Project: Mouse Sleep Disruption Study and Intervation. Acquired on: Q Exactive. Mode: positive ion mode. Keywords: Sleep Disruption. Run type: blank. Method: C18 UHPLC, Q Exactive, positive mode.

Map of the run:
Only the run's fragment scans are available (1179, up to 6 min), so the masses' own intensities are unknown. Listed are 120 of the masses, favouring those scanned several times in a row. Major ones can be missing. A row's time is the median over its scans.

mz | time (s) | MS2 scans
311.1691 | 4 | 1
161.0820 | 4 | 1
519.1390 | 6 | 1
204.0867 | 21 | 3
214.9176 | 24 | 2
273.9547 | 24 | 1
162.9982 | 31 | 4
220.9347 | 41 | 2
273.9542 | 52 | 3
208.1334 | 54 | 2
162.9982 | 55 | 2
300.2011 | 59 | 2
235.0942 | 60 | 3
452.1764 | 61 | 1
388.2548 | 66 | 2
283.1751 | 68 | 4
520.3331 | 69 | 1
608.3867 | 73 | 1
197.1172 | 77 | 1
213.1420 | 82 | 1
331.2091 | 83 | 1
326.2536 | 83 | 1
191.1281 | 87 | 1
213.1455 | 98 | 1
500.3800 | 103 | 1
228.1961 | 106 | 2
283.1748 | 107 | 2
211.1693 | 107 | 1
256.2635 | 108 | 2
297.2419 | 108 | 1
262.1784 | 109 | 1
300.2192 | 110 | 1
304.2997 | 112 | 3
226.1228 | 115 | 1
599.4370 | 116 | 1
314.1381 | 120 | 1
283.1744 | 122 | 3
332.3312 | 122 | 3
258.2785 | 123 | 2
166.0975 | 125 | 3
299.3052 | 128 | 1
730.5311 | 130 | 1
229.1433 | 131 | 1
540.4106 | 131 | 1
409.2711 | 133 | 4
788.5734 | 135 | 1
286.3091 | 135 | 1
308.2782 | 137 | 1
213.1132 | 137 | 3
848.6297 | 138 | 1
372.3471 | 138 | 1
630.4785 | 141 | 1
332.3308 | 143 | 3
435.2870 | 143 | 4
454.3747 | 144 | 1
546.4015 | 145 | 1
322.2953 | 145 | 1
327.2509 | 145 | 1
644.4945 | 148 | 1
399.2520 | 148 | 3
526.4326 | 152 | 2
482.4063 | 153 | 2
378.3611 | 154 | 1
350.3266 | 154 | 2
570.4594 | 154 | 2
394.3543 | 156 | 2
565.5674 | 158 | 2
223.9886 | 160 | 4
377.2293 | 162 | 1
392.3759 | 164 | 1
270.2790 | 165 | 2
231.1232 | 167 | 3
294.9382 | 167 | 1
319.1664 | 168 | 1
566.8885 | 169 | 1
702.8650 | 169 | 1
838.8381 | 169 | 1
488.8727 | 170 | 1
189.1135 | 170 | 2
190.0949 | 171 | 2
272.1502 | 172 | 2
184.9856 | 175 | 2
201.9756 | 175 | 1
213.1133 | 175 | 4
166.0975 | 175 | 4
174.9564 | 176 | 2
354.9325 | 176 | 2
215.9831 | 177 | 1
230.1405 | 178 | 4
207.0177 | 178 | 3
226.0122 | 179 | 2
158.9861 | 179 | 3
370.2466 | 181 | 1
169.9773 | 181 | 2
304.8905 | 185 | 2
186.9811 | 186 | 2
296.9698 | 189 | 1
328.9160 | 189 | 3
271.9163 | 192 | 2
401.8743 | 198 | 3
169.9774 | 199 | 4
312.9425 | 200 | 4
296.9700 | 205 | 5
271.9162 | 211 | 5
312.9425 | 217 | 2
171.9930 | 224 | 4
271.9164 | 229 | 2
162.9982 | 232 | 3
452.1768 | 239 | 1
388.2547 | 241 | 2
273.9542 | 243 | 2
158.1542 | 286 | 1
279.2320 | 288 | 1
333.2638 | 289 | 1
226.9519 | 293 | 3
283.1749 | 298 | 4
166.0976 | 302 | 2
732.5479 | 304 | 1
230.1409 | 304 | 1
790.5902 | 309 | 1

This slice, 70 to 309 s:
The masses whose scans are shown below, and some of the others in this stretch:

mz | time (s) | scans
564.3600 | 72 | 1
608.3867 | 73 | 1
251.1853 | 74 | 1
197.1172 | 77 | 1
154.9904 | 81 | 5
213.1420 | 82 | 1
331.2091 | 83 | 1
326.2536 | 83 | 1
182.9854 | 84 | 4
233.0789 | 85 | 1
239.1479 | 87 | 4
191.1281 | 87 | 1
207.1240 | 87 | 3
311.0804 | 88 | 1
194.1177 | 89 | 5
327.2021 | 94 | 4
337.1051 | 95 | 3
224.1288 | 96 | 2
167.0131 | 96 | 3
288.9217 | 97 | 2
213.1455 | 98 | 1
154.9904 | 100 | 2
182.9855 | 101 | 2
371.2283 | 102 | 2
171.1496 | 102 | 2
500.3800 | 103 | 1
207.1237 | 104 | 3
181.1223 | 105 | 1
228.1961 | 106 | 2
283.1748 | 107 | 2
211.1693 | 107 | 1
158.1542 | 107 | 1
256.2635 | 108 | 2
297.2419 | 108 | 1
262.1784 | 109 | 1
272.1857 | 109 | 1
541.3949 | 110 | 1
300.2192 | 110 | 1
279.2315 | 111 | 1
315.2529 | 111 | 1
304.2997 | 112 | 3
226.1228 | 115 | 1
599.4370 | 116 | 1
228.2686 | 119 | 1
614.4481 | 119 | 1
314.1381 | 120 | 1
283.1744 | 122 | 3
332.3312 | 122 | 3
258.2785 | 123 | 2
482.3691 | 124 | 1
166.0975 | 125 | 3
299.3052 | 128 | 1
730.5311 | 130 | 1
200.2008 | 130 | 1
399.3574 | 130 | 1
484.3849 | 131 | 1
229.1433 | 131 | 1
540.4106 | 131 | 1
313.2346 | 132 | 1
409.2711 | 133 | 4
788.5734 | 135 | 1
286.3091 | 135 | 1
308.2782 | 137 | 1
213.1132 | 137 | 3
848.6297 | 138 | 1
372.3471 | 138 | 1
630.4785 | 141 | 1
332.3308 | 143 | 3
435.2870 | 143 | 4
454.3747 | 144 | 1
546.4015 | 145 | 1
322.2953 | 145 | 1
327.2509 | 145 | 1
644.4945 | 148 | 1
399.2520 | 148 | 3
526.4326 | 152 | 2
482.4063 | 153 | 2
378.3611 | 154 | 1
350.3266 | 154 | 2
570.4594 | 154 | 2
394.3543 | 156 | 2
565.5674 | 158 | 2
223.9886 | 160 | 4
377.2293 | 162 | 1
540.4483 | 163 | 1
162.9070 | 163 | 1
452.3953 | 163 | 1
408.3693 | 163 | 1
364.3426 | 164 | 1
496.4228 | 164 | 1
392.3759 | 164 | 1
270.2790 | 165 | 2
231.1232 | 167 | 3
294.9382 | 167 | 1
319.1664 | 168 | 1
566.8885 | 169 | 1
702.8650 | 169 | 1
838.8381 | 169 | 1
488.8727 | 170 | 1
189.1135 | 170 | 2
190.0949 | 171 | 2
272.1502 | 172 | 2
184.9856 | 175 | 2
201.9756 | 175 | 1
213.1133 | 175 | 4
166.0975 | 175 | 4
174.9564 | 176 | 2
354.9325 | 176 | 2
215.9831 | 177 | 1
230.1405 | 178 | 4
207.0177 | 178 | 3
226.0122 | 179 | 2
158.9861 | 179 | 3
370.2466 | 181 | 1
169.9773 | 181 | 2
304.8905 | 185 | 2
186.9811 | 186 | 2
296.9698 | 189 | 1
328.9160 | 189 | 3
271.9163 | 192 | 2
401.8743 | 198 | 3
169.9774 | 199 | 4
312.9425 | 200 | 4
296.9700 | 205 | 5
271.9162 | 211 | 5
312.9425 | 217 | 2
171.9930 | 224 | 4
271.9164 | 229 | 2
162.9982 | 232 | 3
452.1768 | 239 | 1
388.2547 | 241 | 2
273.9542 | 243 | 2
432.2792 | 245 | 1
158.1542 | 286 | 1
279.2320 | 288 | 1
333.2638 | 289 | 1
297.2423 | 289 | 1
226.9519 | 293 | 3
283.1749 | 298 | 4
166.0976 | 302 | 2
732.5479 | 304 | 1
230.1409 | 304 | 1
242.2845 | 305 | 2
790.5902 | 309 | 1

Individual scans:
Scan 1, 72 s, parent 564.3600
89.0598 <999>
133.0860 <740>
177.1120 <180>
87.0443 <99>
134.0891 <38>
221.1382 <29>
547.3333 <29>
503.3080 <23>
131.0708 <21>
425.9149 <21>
[M+NH4]+, C24H50O13, OCCOCCOCCOCCOCCOCCOCCOCCOCCOCCOCCOCCO, dodecaethylene glycol [level 2].
Assigned peaks: 547.3333: C24H51O13+ (loss of NH3); 221.1382: C10H21O5+ from *CCOCCOCCOCCOCCO; 177.1120: C8H17O4+ from *CCOCCOCCOCCO; 133.0860: C6H13O3+ from *CCOCCOCCO; 131.0708: C6H11O3+; 89.0598: C4H9O2+ from *CCOCCO; 87.0443: C4H7O2+

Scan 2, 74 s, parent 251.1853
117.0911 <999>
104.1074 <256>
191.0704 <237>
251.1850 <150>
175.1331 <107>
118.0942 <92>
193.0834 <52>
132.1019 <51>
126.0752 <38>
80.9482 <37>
Ion C12H27O5+, likely [M+H]+ of C12H26O5; structure open. (p = 0.89). Likely class: Organooxygen compounds.
Ranked candidates for C12H26O5 [M+H]+: Tetrapropylene glycol, CC(O)COC(C)COC(C)COC(C)CO: 0.18; CC(O)COCC(C)OC(C)COCC(C)O: 0.10; 3-[3-[3-(3-hydroxypropoxy)propoxy]propoxy]propan-1-ol, OCCCOCCCOCCCOCCCO: 0.03; other: 0.69
Assigned peaks: 251.1850: C12H27O5+ precursor; 175.1331: C9H19O3+ (loss of C3H8O2); 117.0911: C6H13O2+

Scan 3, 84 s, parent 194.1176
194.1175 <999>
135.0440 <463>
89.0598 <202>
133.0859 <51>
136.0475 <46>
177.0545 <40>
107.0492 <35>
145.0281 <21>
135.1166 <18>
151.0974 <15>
Ion formula C11H16NO2+; adduct and structure open. (p = 0.99).
Assigned peaks: 194.1175: C11H16NO2+ precursor; 135.0440: C8H7O2+ (loss of C3H9N); 107.0492: C7H7O+ (loss of C4H9NO)

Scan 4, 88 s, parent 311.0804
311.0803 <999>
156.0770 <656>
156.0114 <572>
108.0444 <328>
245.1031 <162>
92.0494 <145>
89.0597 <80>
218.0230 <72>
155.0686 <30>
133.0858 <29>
Putatively Sulfadimethoxine (C12H14N4O4S, [M+H]+): c1(NS(=O)(=O)c2ccc(N)cc2)cc(OC)nc(OC)n1 Alternative with the same formula: Sulfadoxine (COc1ncnc(NS(=O)(=O)c2ccc(N)cc2)c1OC).
Assigned peaks: 311.0803: C12H15N4O4S+ precursor; 245.1031: C12H13N4O2+ (loss of H2O2S); 218.0230: C6H8N3O4S+ (loss of C6H7N); 156.0770: C6H10N3O2+; 156.0114: C6H6NO2S+; 108.0444: C6H6NO+; 92.0494: C6H6N+

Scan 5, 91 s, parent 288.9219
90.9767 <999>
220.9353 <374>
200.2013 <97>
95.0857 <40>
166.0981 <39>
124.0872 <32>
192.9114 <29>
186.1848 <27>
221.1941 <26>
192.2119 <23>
Reads as inorganic or metal-containing ion. (p = 0.80)

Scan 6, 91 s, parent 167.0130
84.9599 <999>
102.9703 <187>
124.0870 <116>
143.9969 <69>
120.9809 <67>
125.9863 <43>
Reads as inorganic or metal-containing ion. (p = 0.80)

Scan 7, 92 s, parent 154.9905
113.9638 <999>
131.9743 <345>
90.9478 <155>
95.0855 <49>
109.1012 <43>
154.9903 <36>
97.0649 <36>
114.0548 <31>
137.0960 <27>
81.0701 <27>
Probably not a sample metabolite as such: iron adduct ion, FeC4H7N2O+. (p = 0.92)

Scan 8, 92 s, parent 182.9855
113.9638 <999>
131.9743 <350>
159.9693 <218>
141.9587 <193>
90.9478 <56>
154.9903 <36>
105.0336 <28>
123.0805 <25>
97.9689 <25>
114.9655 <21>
Reads as inorganic or metal-containing ion. (p = 0.80)

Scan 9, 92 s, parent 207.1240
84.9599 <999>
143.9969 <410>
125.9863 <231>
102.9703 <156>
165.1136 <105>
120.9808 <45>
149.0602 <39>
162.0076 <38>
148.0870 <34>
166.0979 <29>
Tentative composition C10H15N4O+. This spectrum alone may not be enough to confirm it. Some main peaks are unassigned, so the spectrum may be mixed.

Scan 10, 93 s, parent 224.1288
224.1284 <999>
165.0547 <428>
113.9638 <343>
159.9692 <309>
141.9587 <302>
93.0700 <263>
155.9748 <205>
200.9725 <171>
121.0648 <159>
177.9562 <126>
Tentative composition C12H18NO3+.

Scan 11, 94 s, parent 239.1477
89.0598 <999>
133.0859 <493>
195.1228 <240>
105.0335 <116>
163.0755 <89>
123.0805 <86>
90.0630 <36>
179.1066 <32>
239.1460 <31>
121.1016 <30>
[M+H]+ of C10H22O6, probably pentaethylene glycol, OCCOCCOCCOCCOCCO. (p = 0.76). Likely class: Organooxygen compounds.
Ranked candidates for C10H22O6 [M+H]+: pentaethylene glycol, OCCOCCOCCOCCOCCO: 0.76; other: 0.24
Assigned peaks: 195.1228: C8H19O5+ (loss of C2H4O); 133.0859: C6H13O3+ from *CCOCCOCCO; 123.0805: C8H11O+; 105.0335: C7H5O+; 89.0598: C4H9O2+ from *CCOCCO

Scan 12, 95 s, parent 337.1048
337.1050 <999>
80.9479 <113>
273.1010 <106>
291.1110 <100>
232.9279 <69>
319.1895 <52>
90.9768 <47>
Ion formula C18H18NaO5+; adduct and structure open. This ion alone may not settle the call.

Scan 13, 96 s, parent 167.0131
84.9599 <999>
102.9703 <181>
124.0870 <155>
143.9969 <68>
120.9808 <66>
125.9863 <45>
Reads as inorganic or metal-containing ion. (p = 0.80)

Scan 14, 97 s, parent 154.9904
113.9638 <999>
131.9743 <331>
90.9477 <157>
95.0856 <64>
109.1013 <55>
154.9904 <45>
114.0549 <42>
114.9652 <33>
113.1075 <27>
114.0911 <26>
Probably not a sample metabolite as such: iron adduct ion, FeC4H7N2O+. (p = 0.96)

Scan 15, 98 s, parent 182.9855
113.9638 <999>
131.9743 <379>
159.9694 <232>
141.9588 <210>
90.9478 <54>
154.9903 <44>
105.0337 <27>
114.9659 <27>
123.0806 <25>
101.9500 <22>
Reads as inorganic or metal-containing ion. (p = 0.80)

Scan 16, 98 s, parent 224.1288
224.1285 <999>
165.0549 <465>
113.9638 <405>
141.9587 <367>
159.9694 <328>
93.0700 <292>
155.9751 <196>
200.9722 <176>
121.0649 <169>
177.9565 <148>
Tentative composition C12H18NO3+.

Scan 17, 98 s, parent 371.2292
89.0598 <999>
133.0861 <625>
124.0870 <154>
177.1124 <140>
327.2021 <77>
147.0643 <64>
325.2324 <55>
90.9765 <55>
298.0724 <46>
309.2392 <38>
[M+H]+ of C16H34O9; probably Octaethylene glycol, OCCOCCOCCOCCOCCOCCOCCOCCO or a near isomer. (p = 0.85).
Ranked candidates for C16H34O9 [M+H]+: Octaethylene glycol, OCCOCCOCCOCCOCCOCCOCCOCCO: 0.43; other: 0.57
Assigned peaks: 327.2021: C14H31O8+ (loss of C2H4O); 177.1124: C8H17O4+; 147.0643: C6H11O4+; 133.0861: C6H13O3+; 89.0598: C4H9O2+

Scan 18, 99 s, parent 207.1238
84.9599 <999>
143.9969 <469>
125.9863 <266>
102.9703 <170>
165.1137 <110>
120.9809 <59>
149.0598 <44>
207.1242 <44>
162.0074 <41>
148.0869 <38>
Tentative composition C10H15N4O+. This spectrum alone may not be enough to confirm it. Some main peaks are unassigned, so the spectrum may be mixed.

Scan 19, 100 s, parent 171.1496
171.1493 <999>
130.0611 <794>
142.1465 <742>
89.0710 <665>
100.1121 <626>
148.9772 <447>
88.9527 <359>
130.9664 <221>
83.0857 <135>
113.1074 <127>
Ion C9H19N2O+, likely [M+H]+ of C9H18N2O; structure open. (p = 0.92).
Assigned peaks: 171.1493: C9H19N2O+ precursor; 113.1074: C6H13N2+ (loss of C3H6O); 100.1121: C6H14N+ (loss of C3H5NO); 89.0710: C3H9N2O+ (loss of C6H10); 83.0857: C6H11+ (loss of C3H8N2O)

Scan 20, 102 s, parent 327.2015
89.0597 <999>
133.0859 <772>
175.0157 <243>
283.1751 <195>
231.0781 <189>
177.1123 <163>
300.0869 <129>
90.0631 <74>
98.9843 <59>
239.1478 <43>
[M+H]+ of C14H30O8: heptaethylene glycol, OCCOCCOCCOCCOCCOCCOCCO. (p = 0.95).
Ranked candidates for C14H30O8 [M+H]+: heptaethylene glycol, OCCOCCOCCOCCOCCOCCOCCO: 0.95; other: 0.05
Assigned peaks: 283.1751: C12H27O7+ (loss of C2H4O); 239.1478: C10H23O6+ from *OCCOCCOCCOCCOCCO; 177.1123: C8H17O4+ from *CCOCCOCCOCCO; 133.0859: C6H13O3+ from *CCOCCOCCO; 89.0597: C4H9O2+ from *CCOCCO

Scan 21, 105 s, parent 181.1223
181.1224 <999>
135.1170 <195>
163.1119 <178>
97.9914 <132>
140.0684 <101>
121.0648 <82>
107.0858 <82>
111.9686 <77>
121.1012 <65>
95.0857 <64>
Tentatively Dihydroactinidiolide, CC1(C)CCCC2(C)OC(=O)C=C12 or a related isomer (C11H16O2, [M+H]+). (p = 0.50).
Ranked candidates for C11H16O2 [M+H]+: Dihydroactinidiolide, CC1(C)CCCC2(C)OC(=O)C=C12: 0.21; other: 0.79
Assigned peaks: 181.1224: C11H17O2+ precursor; 163.1119: C11H15O+ (loss of H2O); 135.1170: C10H15+ (loss of CH2O2); 121.1012: C9H13+ (loss of C2H4O2); 121.0648: C8H9O+ (loss of C3H8O); 107.0858: C8H11+ (loss of C3H6O2); 95.0857: C7H11+ (loss of C4H6O2)

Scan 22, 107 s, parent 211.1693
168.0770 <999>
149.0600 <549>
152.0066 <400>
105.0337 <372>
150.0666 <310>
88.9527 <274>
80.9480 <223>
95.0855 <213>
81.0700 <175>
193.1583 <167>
Tentative composition C13H23O2+. Some main peaks are unassigned, so the spectrum may be mixed.

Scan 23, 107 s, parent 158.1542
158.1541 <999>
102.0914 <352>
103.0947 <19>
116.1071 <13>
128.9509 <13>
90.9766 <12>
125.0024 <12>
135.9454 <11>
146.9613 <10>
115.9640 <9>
Ion C9H20NO+, likely [M+H]+ of C9H19NO; structure open. This scan alone may not settle the call. (p = 0.90).
Assigned peaks: 158.1541: C9H20NO+ precursor; 102.0914: C5H12NO+ (loss of C4H8)

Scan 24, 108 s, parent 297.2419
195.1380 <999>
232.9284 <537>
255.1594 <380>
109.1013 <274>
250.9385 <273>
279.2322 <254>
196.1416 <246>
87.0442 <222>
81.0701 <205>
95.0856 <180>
Ion formula C18H33O3+; adduct and structure open. (p = 1.00).
Assigned peaks: 279.2322: C18H31O2+ (loss of H2O); 195.1380: C12H19O2+; 109.1013: C8H13+; 95.0856: C7H11+; 87.0442: C4H7O2+; 81.0701: C6H9+

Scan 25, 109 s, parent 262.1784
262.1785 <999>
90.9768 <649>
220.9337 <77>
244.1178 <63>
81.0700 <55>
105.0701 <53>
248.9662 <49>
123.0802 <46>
Fragments with one fitting formula: 81.0700 C6H9+. Formula: undetermined. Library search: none.

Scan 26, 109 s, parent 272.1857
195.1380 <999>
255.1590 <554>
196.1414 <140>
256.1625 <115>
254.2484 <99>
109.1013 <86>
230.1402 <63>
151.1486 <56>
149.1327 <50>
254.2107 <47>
Ion C14H26NO4+, likely [M+NH4]+ of C14H22O4; structure open. (p = 0.98).
Ranked candidates for C14H22O4 [M+NH4]+: CCC1(C(C)C)OC(=O)C(=C(C)OC(C)=O)C1C: 0.08; CC(C)(C)CC(C)(C)C1=CC(=O)OC1CC(=O)O: 0.06; CCC1(CC)OC(=O)C(=C(C)OC(C)=O)C1(C)C: 0.05; other: 0.81
Assigned peaks: 255.1590: C14H23O4+ (loss of NH3); 230.1402: C11H20NO4+ (loss of C3H6); 195.1380: C12H19O2+ (loss of C2H7NO2); 151.1486: C11H19+; 149.1327: C11H17+; 109.1013: C8H13+

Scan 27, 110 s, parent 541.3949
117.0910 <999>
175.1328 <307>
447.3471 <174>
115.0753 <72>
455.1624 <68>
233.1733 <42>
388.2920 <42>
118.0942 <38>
[M+H]+ of C27H56O10; best candidate, uncertain: PPG (9), CC(O)COC(C)COC(C)COC(C)COC(C)COC(C)COC(C)COC(C)COC(C)CO. (p = 0.66). Likely class: Organooxygen compounds.
Ranked candidates for C27H56O10 [M+H]+: PPG (9), CC(O)COC(C)COC(C)COC(C)COC(C)COC(C)COC(C)COC(C)COC(C)CO: 0.66; other: 0.34
Assigned peaks: 233.1733: C12H25O4+; 175.1328: C9H19O3+; 117.0910: C6H13O2+; 115.0753: C6H11O2+

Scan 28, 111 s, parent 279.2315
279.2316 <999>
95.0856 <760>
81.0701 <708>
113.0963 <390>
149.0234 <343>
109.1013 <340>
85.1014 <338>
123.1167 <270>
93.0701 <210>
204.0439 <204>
Ion formula C18H31O2+; adduct and structure open. May be an in-source fragment. (p = 1.00).
Assigned peaks: 279.2316: C18H31O2+ precursor; 123.1167: C9H15+; 113.0963: C7H13O+; 109.1013: C8H13+; 95.0856: C7H11+; 93.0701: C7H9+; 85.1014: C6H13+; 81.0701: C6H9+

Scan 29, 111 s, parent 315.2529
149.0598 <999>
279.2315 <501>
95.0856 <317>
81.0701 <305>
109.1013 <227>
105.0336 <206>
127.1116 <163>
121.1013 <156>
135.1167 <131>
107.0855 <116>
[M+H]+ of C18H34O4. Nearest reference: FA 18:1;O2; the fit is partial. The places of the oxygens and of any double bond are not determined.
Assigned peaks: 279.2315: C18H31O2+ (loss of 2 H2O); 135.1167: C10H15+; 121.1013: C9H13+; 109.1013: C8H13+; 107.0855: C8H11+; 105.0336: C7H5O+; 95.0856: C7H11+; 81.0701: C6H9+

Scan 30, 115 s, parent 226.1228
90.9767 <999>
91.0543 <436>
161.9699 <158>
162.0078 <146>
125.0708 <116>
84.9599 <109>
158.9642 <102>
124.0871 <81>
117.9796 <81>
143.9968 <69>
Tentative composition C15H16NO+. Some main peaks are unassigned, so the spectrum may be mixed.

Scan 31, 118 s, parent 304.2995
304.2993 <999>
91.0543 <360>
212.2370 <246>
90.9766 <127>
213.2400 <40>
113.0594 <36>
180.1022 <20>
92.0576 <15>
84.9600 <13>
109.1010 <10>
[M]+ of C21H38N; probably Benzododecinium, CCCCCCCCCCCC[N+](C)(C)Cc1ccccc1 or a near isomer. This scan alone may not settle the call. (p = 0.88).
Assigned peaks: 304.2993: C21H38N+ precursor; 212.2370: C14H30N+ (loss of C7H8); 91.0543: C7H7+

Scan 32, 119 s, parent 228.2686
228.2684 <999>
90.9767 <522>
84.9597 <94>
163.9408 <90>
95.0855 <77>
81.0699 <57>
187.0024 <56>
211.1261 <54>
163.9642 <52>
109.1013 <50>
Tentative composition C15H34N+. This spectrum alone may not be enough to confirm it.

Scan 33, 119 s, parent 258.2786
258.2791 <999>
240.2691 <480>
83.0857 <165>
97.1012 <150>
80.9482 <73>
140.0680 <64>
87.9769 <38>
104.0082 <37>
Ion C16H36NO+, likely [M+H]+ of C16H35NO; structure open. (p = 0.89).
Assigned peaks: 258.2791: C16H36NO+ precursor; 240.2691: C16H34N+ (loss of H2O); 97.1012: C7H13+; 83.0857: C6H11+

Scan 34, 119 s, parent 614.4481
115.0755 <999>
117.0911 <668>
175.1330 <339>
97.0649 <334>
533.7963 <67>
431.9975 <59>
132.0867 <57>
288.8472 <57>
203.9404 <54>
Tentative composition C30H64NO11+. (p = 0.68).
Assigned peaks: 175.1330: C9H19O3+; 117.0911: C6H13O2+; 115.0755: C6H11O2+; 97.0649: C6H9O+

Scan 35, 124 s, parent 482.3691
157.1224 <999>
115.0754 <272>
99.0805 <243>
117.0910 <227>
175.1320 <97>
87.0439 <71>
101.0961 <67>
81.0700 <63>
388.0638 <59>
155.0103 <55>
Ion C24H52NO8+, likely [M+NH4]+ of C24H48O8; structure open. (p = 0.84).
Ranked candidates for C24H48O8 [M+NH4]+: C=CCOCC(C)OCC(C)OCC(C)OCC(C)OCC(C)OCC(C)OCC(C)O (in silico): 0.18; C=CCOC(C)COC(C)COC(C)COC(C)COC(C)COC(C)COC(C)CO (in silico): 0.03; other: 0.79
Assigned peaks: 175.1320: C9H19O3+; 157.1224: C9H17O2+; 117.0910: C6H13O2+; 115.0754: C6H11O2+; 101.0961: C6H13O+; 99.0805: C6H11O+; 87.0439: C4H7O2+; 81.0700: C6H9+

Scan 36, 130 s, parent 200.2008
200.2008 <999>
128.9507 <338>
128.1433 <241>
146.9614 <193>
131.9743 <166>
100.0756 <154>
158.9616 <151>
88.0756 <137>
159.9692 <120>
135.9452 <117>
Ion C12H26NO+, likely [M+H]+ of C12H25NO; structure open.

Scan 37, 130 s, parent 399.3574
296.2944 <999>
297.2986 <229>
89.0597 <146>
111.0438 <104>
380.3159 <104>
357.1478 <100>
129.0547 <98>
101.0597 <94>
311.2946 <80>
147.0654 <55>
Tentatively pendecamaine, CCCCCCCCCCCCCCCC(=O)NCCC[N+](C)(C)CC(=O)[O-] or a related isomer (C23H46N2O3, [M+H]+). (p = 0.52).
Ranked candidates for C23H46N2O3 [M+H]+: pendecamaine, CCCCCCCCCCCCCCCC(=O)NCCC[N+](C)(C)CC(=O)[O-]: 0.47; other: 0.53
Assigned peaks: 311.2946: C20H39O2+ (loss of C3H8N2O); 296.2944: C19H38NO+; 129.0547: C6H9O3+; 111.0438: C6H7O2+; 101.0597: C5H9O2+

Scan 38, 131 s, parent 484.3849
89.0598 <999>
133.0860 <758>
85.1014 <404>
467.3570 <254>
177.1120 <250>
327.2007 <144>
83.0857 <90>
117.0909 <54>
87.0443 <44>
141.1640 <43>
Tentatively CCCCCCCCCCOCCOCCOCCOCCOCCOCCOCCO or a related isomer (C24H50O8, [M+NH4]+). (p = 0.53).
Ranked candidates for C24H50O8 [M+NH4]+: CCCCCCCCCCOCCOCCOCCOCCOCCOCCOCCO: 0.38; other: 0.62
Assigned peaks: 467.3570: C24H51O8+ (loss of NH3); 327.2007: C14H31O8+; 177.1120: C8H17O4+; 141.1640: C10H21+; 133.0860: C6H13O3+; 117.0909: C6H13O2+; 89.0598: C4H9O2+; 87.0443: C4H7O2+; 85.1014: C6H13+; 83.0857: C6H11+

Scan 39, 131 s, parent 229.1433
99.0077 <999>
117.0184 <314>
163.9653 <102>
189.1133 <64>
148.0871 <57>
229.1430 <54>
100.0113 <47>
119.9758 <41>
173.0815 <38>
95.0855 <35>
Ion C12H21O4+, likely [M+H]+ of C12H20O4; structure open. (p = 0.95).
Assigned peaks: 229.1430: C12H21O4+ precursor; 189.1133: C9H17O4+ (loss of C3H4); 117.0184: C4H5O4+; 99.0077: C4H3O3+

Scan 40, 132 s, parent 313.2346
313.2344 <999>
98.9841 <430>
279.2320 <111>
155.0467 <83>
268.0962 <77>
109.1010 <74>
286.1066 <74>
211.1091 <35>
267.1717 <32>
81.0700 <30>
Ion formula C16H34NaO4+; adduct and structure open. This ion alone may not settle the call.

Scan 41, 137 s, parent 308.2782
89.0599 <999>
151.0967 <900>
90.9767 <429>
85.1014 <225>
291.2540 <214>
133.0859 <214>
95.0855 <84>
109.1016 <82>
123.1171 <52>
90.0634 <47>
Tentatively 2-[2-(2-decoxyethoxy)ethoxy]ethanol, CCCCCCCCCCOCCOCCOCCO or a related isomer (C16H34O4, [M+NH4]+). (p = 0.54).
Assigned peaks: 291.2540: C16H35O4+ (loss of NH3); 151.0967: C6H15O4+; 123.1171: C9H15+; 109.1016: C8H13+; 95.0855: C7H11+; 85.1014: C6H13+

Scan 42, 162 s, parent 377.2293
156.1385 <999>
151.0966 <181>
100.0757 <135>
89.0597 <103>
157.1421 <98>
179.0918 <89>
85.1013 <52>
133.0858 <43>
Ion C17H33N2O7+, likely [M+H]+ of C17H32N2O7; structure open. This scan alone may not settle the call. (p = 0.78).
Assigned peaks: 179.0918: C7H15O5+; 156.1385: C9H18NO+; 151.0966: C6H15O4+; 133.0858: C6H13O3+; 100.0757: C5H10NO+; 89.0597: C4H9O2+; 85.1013: C6H13+

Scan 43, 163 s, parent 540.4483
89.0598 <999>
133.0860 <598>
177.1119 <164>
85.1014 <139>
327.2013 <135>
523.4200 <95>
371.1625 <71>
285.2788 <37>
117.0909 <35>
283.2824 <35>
Tentatively CCCCCCCCCCCCCCOCCOCCOCCOCCOCCOCCOCCO or a related isomer (C28H58O8, [M+NH4]+). (p = 0.52).
Assigned peaks: 523.4200: C28H59O8+ (loss of NH3); 327.2013: C14H31O8+; 85.1014: C6H13+

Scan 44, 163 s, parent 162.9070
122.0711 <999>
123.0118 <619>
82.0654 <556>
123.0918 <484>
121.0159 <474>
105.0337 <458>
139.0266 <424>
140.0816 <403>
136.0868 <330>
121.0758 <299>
Formula: undetermined. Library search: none.

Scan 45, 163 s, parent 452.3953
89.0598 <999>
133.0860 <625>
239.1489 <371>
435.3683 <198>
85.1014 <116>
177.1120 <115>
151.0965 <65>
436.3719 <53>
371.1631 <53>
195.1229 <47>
Tentatively CCCCCCCCCCCCCCOCCOCCOCCOCCOCCO or a related isomer (C24H50O6, [M+NH4]+). (p = 0.62).
Assigned peaks: 435.3683: C24H51O6+ (loss of NH3); 239.1489: C10H23O6+; 195.1229: C8H19O5+; 151.0965: C6H15O4+; 85.1014: C6H13+

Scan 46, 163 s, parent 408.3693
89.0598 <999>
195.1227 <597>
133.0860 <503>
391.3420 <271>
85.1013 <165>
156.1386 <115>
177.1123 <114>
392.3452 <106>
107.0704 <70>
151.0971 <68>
Tentatively 2-[2-[2-(2-tetradecoxyethoxy)ethoxy]ethoxy]ethanol, CCCCCCCCCCCCCCOCCOCCOCCOCCO or a related isomer (C22H46O5, [M+NH4]+). (p = 0.69).
Assigned peaks: 391.3420: C22H47O5+ (loss of NH3); 195.1227: C8H19O5+; 156.1386: C9H18NO+; 151.0971: C6H15O4+; 107.0704: C4H11O3+; 85.1013: C6H13+

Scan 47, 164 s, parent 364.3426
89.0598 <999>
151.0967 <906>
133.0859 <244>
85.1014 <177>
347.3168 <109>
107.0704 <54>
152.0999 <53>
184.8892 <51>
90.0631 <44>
Tentatively 2-[2-(2-tetradecoxyethoxy)ethoxy]ethanol, CCCCCCCCCCCCCCOCCOCCOCCO or a related isomer (C20H42O4, [M+NH4]+). (p = 0.61).
Assigned peaks: 347.3168: C20H43O4+ (loss of NH3); 151.0967: C6H15O4+; 107.0704: C4H11O3+; 85.1014: C6H13+

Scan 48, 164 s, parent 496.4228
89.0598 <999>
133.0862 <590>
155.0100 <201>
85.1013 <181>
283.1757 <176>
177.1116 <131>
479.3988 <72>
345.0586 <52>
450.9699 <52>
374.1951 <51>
Tentatively 3,6,9,12,15,18-Hexaoxadotriacontan-1-ol, CCCCCCCCCCCCCCOCCOCCOCCOCCOCCOCCO or a related isomer (C26H54O7, [M+NH4]+). (p = 0.56).
Assigned peaks: 283.1757: C12H27O7+; 85.1013: C6H13+

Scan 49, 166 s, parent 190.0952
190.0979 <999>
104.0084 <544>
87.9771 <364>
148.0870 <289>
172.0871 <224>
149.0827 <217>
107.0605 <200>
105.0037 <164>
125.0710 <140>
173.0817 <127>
Ion C10H12N3O+, likely [M+H]+ of C10H11N3O; structure open.

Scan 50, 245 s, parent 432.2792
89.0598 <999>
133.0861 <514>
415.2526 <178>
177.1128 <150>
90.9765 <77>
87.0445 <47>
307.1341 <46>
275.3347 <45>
[M+NH4]+ of C18H38O10: Nonaethylene glycol, OCCOCCOCCOCCOCCOCCOCCOCCOCCO, or an isomer much like it. (p = 0.93). Likely class: Organooxygen compounds.
Ranked candidates for C18H38O10 [M+NH4]+: Nonaethylene glycol, OCCOCCOCCOCCOCCOCCOCCOCCOCCO: 0.44; other: 0.56
Assigned peaks: 415.2526: C18H39O10+ (loss of NH3); 177.1128: C8H17O4+; 133.0861: C6H13O3+; 89.0598: C4H9O2+; 87.0445: C4H7O2+

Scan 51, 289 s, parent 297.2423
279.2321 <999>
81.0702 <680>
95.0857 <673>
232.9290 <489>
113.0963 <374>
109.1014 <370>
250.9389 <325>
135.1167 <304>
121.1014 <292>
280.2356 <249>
Ion formula C18H33O3+; adduct and structure open. (p = 1.00).
Assigned peaks: 279.2321: C18H31O2+ (loss of H2O); 135.1167: C10H15+; 121.1014: C9H13+; 113.0963: C7H13O+; 109.1014: C8H13+; 95.0857: C7H11+; 81.0702: C6H9+

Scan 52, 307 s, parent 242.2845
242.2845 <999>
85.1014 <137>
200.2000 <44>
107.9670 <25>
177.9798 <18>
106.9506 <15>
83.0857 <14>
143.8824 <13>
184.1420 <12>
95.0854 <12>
Ion formula C16H36N+; adduct and structure open. (p = 1.00). Likely class: Organonitrogen compounds.
Assigned peaks: 242.2845: C16H36N+ precursor; 85.1014: C6H13+; 83.0857: C6H11+

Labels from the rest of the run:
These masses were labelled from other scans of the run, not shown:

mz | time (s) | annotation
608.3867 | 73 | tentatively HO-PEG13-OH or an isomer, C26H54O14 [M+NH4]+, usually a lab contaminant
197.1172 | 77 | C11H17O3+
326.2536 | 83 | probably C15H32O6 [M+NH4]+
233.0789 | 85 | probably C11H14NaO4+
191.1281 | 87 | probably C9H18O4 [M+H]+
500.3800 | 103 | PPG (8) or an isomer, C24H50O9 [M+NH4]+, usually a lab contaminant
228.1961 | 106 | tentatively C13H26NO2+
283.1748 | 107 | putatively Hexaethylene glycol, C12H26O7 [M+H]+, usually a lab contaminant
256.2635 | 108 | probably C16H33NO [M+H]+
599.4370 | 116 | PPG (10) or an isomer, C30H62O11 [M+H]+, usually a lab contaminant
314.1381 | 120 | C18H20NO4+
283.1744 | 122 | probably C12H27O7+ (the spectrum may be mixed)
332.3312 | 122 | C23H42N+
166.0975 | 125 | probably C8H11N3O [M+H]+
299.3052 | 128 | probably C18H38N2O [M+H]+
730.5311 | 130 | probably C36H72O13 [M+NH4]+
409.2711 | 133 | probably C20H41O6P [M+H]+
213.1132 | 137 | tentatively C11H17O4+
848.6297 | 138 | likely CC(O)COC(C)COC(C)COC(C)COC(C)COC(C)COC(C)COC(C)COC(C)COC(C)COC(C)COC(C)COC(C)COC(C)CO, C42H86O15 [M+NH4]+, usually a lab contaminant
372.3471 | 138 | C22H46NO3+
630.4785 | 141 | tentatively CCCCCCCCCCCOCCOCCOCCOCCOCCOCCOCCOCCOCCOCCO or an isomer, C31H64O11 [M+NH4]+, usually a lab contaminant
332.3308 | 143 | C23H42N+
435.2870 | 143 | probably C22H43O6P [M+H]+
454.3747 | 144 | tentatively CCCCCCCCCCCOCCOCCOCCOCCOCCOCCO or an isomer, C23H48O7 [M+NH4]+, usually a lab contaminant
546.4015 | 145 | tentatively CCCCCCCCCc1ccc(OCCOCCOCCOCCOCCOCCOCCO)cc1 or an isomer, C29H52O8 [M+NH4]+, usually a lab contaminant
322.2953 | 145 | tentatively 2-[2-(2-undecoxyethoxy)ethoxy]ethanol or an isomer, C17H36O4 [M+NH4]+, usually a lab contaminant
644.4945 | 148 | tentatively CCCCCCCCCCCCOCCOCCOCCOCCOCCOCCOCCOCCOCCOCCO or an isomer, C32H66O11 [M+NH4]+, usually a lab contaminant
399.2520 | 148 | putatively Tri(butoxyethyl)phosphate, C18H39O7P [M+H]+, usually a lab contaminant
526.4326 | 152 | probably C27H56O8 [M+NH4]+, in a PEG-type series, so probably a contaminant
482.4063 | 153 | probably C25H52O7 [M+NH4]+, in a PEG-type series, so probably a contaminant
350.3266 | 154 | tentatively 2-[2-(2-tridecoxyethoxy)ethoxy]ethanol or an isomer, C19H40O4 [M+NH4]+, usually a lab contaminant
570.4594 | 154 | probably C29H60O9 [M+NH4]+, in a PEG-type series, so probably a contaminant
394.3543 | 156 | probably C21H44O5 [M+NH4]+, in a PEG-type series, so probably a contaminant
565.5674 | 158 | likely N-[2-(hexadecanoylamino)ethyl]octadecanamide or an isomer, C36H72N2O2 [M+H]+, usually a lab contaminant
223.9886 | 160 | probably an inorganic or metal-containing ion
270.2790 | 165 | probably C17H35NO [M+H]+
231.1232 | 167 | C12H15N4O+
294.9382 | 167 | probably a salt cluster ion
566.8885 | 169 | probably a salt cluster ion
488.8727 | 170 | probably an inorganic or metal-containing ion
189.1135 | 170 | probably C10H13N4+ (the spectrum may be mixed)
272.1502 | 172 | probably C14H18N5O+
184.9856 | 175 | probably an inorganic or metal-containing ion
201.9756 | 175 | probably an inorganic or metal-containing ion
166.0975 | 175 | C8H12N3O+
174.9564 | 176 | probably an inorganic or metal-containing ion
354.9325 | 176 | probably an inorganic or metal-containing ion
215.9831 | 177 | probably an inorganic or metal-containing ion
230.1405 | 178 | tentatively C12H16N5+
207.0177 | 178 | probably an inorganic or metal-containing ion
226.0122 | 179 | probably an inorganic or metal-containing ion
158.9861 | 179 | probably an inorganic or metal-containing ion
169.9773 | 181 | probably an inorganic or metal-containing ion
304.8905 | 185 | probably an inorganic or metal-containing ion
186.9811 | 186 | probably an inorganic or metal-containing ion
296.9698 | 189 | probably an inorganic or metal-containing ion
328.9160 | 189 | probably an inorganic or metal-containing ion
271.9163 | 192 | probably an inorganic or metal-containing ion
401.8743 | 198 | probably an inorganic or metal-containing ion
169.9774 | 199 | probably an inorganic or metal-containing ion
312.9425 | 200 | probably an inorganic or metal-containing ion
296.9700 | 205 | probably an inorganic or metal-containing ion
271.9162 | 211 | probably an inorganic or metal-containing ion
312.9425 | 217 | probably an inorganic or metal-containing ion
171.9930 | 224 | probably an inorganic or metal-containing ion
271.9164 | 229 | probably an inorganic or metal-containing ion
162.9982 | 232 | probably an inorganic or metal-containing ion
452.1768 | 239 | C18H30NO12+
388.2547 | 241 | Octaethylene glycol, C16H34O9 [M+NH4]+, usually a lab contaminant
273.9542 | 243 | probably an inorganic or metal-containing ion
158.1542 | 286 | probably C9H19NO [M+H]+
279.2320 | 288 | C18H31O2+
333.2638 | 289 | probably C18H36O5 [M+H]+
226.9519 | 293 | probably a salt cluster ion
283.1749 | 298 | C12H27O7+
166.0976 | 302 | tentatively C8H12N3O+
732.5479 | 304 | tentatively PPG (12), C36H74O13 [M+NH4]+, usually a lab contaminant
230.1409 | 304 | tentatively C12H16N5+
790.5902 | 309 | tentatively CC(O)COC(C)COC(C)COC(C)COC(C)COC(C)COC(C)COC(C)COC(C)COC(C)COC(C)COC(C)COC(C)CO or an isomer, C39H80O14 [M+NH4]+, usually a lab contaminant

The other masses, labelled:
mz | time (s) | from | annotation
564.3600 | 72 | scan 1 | putatively dodecaethylene glycol, C24H50O13 [M+NH4]+, usually a lab contaminant
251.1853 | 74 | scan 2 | probably C12H26O5 [M+H]+
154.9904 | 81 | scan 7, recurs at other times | probably an iron adduct ion (perhaps background, or a peak's tail)
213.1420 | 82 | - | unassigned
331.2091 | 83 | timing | probably [M+Na]+ of the molecule that gives 326.2536 (C15H32O6)
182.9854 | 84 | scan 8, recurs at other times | probably an inorganic or metal-containing ion (perhaps background, or a peak's tail)
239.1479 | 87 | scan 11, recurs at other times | likely pentaethylene glycol, C10H22O6 [M+H]+, usually a lab contaminant (perhaps background, or a peak's tail)
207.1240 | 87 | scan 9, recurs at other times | tentatively C10H15N4O+ (the spectrum may be mixed) (perhaps background, or a peak's tail)
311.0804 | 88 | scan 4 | putatively Sulfadimethoxine or an isomer, C12H14N4O4S [M+H]+, often an added standard
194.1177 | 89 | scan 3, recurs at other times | C11H16NO2+ (perhaps background, or a peak's tail)
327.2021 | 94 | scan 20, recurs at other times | heptaethylene glycol, C14H30O8 [M+H]+, usually a lab contaminant (perhaps background, or a peak's tail)
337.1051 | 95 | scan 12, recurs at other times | probably C18H18NaO5+ (perhaps background, or a peak's tail)
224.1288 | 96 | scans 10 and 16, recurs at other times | tentatively C12H18NO3+ (perhaps background, or a peak's tail)
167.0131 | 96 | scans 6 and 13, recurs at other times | probably an inorganic or metal-containing ion (perhaps background, or a peak's tail)
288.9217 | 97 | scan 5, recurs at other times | probably an inorganic or metal-containing ion (perhaps background, or a peak's tail)
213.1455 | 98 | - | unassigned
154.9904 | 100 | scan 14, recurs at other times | probably an iron adduct ion (perhaps background, or a peak's tail)
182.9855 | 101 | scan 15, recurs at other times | probably an inorganic or metal-containing ion (perhaps background, or a peak's tail)
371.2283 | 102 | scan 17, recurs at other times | likely Octaethylene glycol or an isomer, C16H34O9 [M+H]+, usually a lab contaminant (perhaps background, or a peak's tail)
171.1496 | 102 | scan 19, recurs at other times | probably C9H18N2O [M+H]+ (perhaps background, or a peak's tail)
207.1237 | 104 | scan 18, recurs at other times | tentatively C10H15N4O+ (the spectrum may be mixed) (perhaps background, or a peak's tail)
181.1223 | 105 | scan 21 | tentatively Dihydroactinidiolide or an isomer, C11H16O2 [M+H]+
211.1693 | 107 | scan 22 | tentatively C13H23O2+ (the spectrum may be mixed)
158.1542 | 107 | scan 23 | probably C9H19NO [M+H]+
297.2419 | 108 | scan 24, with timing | probably [M+H-H2O]+ of the molecule that gives 315.2529 (tentatively FA 18:1;O2 or an isomer)
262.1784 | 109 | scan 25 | unassigned
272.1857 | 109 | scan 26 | probably C14H22O4 [M+NH4]+
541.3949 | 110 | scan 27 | tentatively PPG (9), C27H56O10 [M+H]+, usually a lab contaminant
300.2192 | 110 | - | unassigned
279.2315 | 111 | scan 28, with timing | probably [M+H-2H2O]+ of the molecule that gives 315.2529 (tentatively FA 18:1;O2 or an isomer)
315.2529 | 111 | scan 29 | tentatively FA 18:1;O2 or an isomer, C18H34O4 [M+H]+
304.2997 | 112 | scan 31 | likely Benzododecinium or an isomer, C21H38N [M]+, usually a lab contaminant
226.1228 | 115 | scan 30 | tentatively C15H16NO+ (the spectrum may be mixed)
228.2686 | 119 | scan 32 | tentatively C15H34N+
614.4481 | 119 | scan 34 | tentatively C30H64NO11+
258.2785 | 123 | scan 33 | probably C16H35NO [M+H]+
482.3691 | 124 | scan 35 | probably C24H48O8 [M+NH4]+
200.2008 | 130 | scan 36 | probably C12H25NO [M+H]+
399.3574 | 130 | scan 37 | tentatively pendecamaine or an isomer, C23H46N2O3 [M+H]+, usually a lab contaminant
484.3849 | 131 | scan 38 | tentatively CCCCCCCCCCOCCOCCOCCOCCOCCOCCOCCO or an isomer, C24H50O8 [M+NH4]+, usually a lab contaminant
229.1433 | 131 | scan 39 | probably C12H20O4 [M+H]+
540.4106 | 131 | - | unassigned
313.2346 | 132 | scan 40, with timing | probably [M+Na]+ of the molecule that gives 308.2782 (tentatively 2-[2-(2-decoxyethoxy)ethoxy]ethanol or an isomer), usually a lab contaminant
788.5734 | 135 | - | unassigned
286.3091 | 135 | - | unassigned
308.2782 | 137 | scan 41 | tentatively 2-[2-(2-decoxyethoxy)ethoxy]ethanol or an isomer, C16H34O4 [M+NH4]+, usually a lab contaminant
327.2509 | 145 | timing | probably [M+Na]+ of the molecule that gives 322.2953 (tentatively 2-[2-(2-undecoxyethoxy)ethoxy]ethanol or an isomer), usually a lab contaminant
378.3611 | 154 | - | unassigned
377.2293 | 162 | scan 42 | probably C17H32N2O7 [M+H]+
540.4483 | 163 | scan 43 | tentatively CCCCCCCCCCCCCCOCCOCCOCCOCCOCCOCCOCCO or an isomer, C28H58O8 [M+NH4]+, usually a lab contaminant
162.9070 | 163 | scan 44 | unassigned
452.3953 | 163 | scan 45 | tentatively CCCCCCCCCCCCCCOCCOCCOCCOCCOCCO or an isomer, C24H50O6 [M+NH4]+, usually a lab contaminant
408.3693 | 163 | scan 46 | tentatively 2-[2-[2-(2-tetradecoxyethoxy)ethoxy]ethoxy]ethanol or an isomer, C22H46O5 [M+NH4]+, usually a lab contaminant
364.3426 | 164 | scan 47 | tentatively 2-[2-(2-tetradecoxyethoxy)ethoxy]ethanol or an isomer, C20H42O4 [M+NH4]+, usually a lab contaminant
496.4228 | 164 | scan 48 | tentatively 3,6,9,12,15,18-Hexaoxadotriacontan-1-ol or an isomer, C26H54O7 [M+NH4]+, usually a lab contaminant
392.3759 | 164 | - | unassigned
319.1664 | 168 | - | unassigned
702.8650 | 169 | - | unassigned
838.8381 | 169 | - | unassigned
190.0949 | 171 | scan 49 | probably C10H11N3O [M+H]+
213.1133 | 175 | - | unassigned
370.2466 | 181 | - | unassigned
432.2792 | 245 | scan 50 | Nonaethylene glycol or an isomer, C18H38O10 [M+NH4]+, usually a lab contaminant
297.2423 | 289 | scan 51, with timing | probably [M+H-2H2O]+ of the molecule that gives 333.2638 (C18H36O5)
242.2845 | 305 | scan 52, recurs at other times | C16H36N+ (perhaps background, or a peak's tail)

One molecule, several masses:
- At 83 s, 2 masses probably come from one molecule, C15H32O6: 326.2536 [M+NH4]+ and 331.2091 [M+Na]+.
- At 111 s, 3 masses probably come from one molecule, tentatively FA 18:1;O2 or an isomer (C18H34O4): 315.2529 [M+H]+, 297.2419 [M+H-H2O]+ and 279.2315 [M+H-2H2O]+.
- At 137 s, 2 masses probably come from one molecule, tentatively 2-[2-(2-decoxyethoxy)ethoxy]ethanol or an isomer (C16H34O4), usually a lab contaminant: 308.2782 [M+NH4]+ and 313.2346 [M+Na]+.
- At 145 s, 2 masses probably come from one molecule, tentatively 2-[2-(2-undecoxyethoxy)ethoxy]ethanol or an isomer (C17H36O4), usually a lab contaminant: 322.2953 [M+NH4]+ and 327.2509 [M+Na]+.
- At 289 s, 2 masses probably come from one molecule, C18H36O5: 333.2638 [M+H]+ and 297.2423 [M+H-2H2O]+.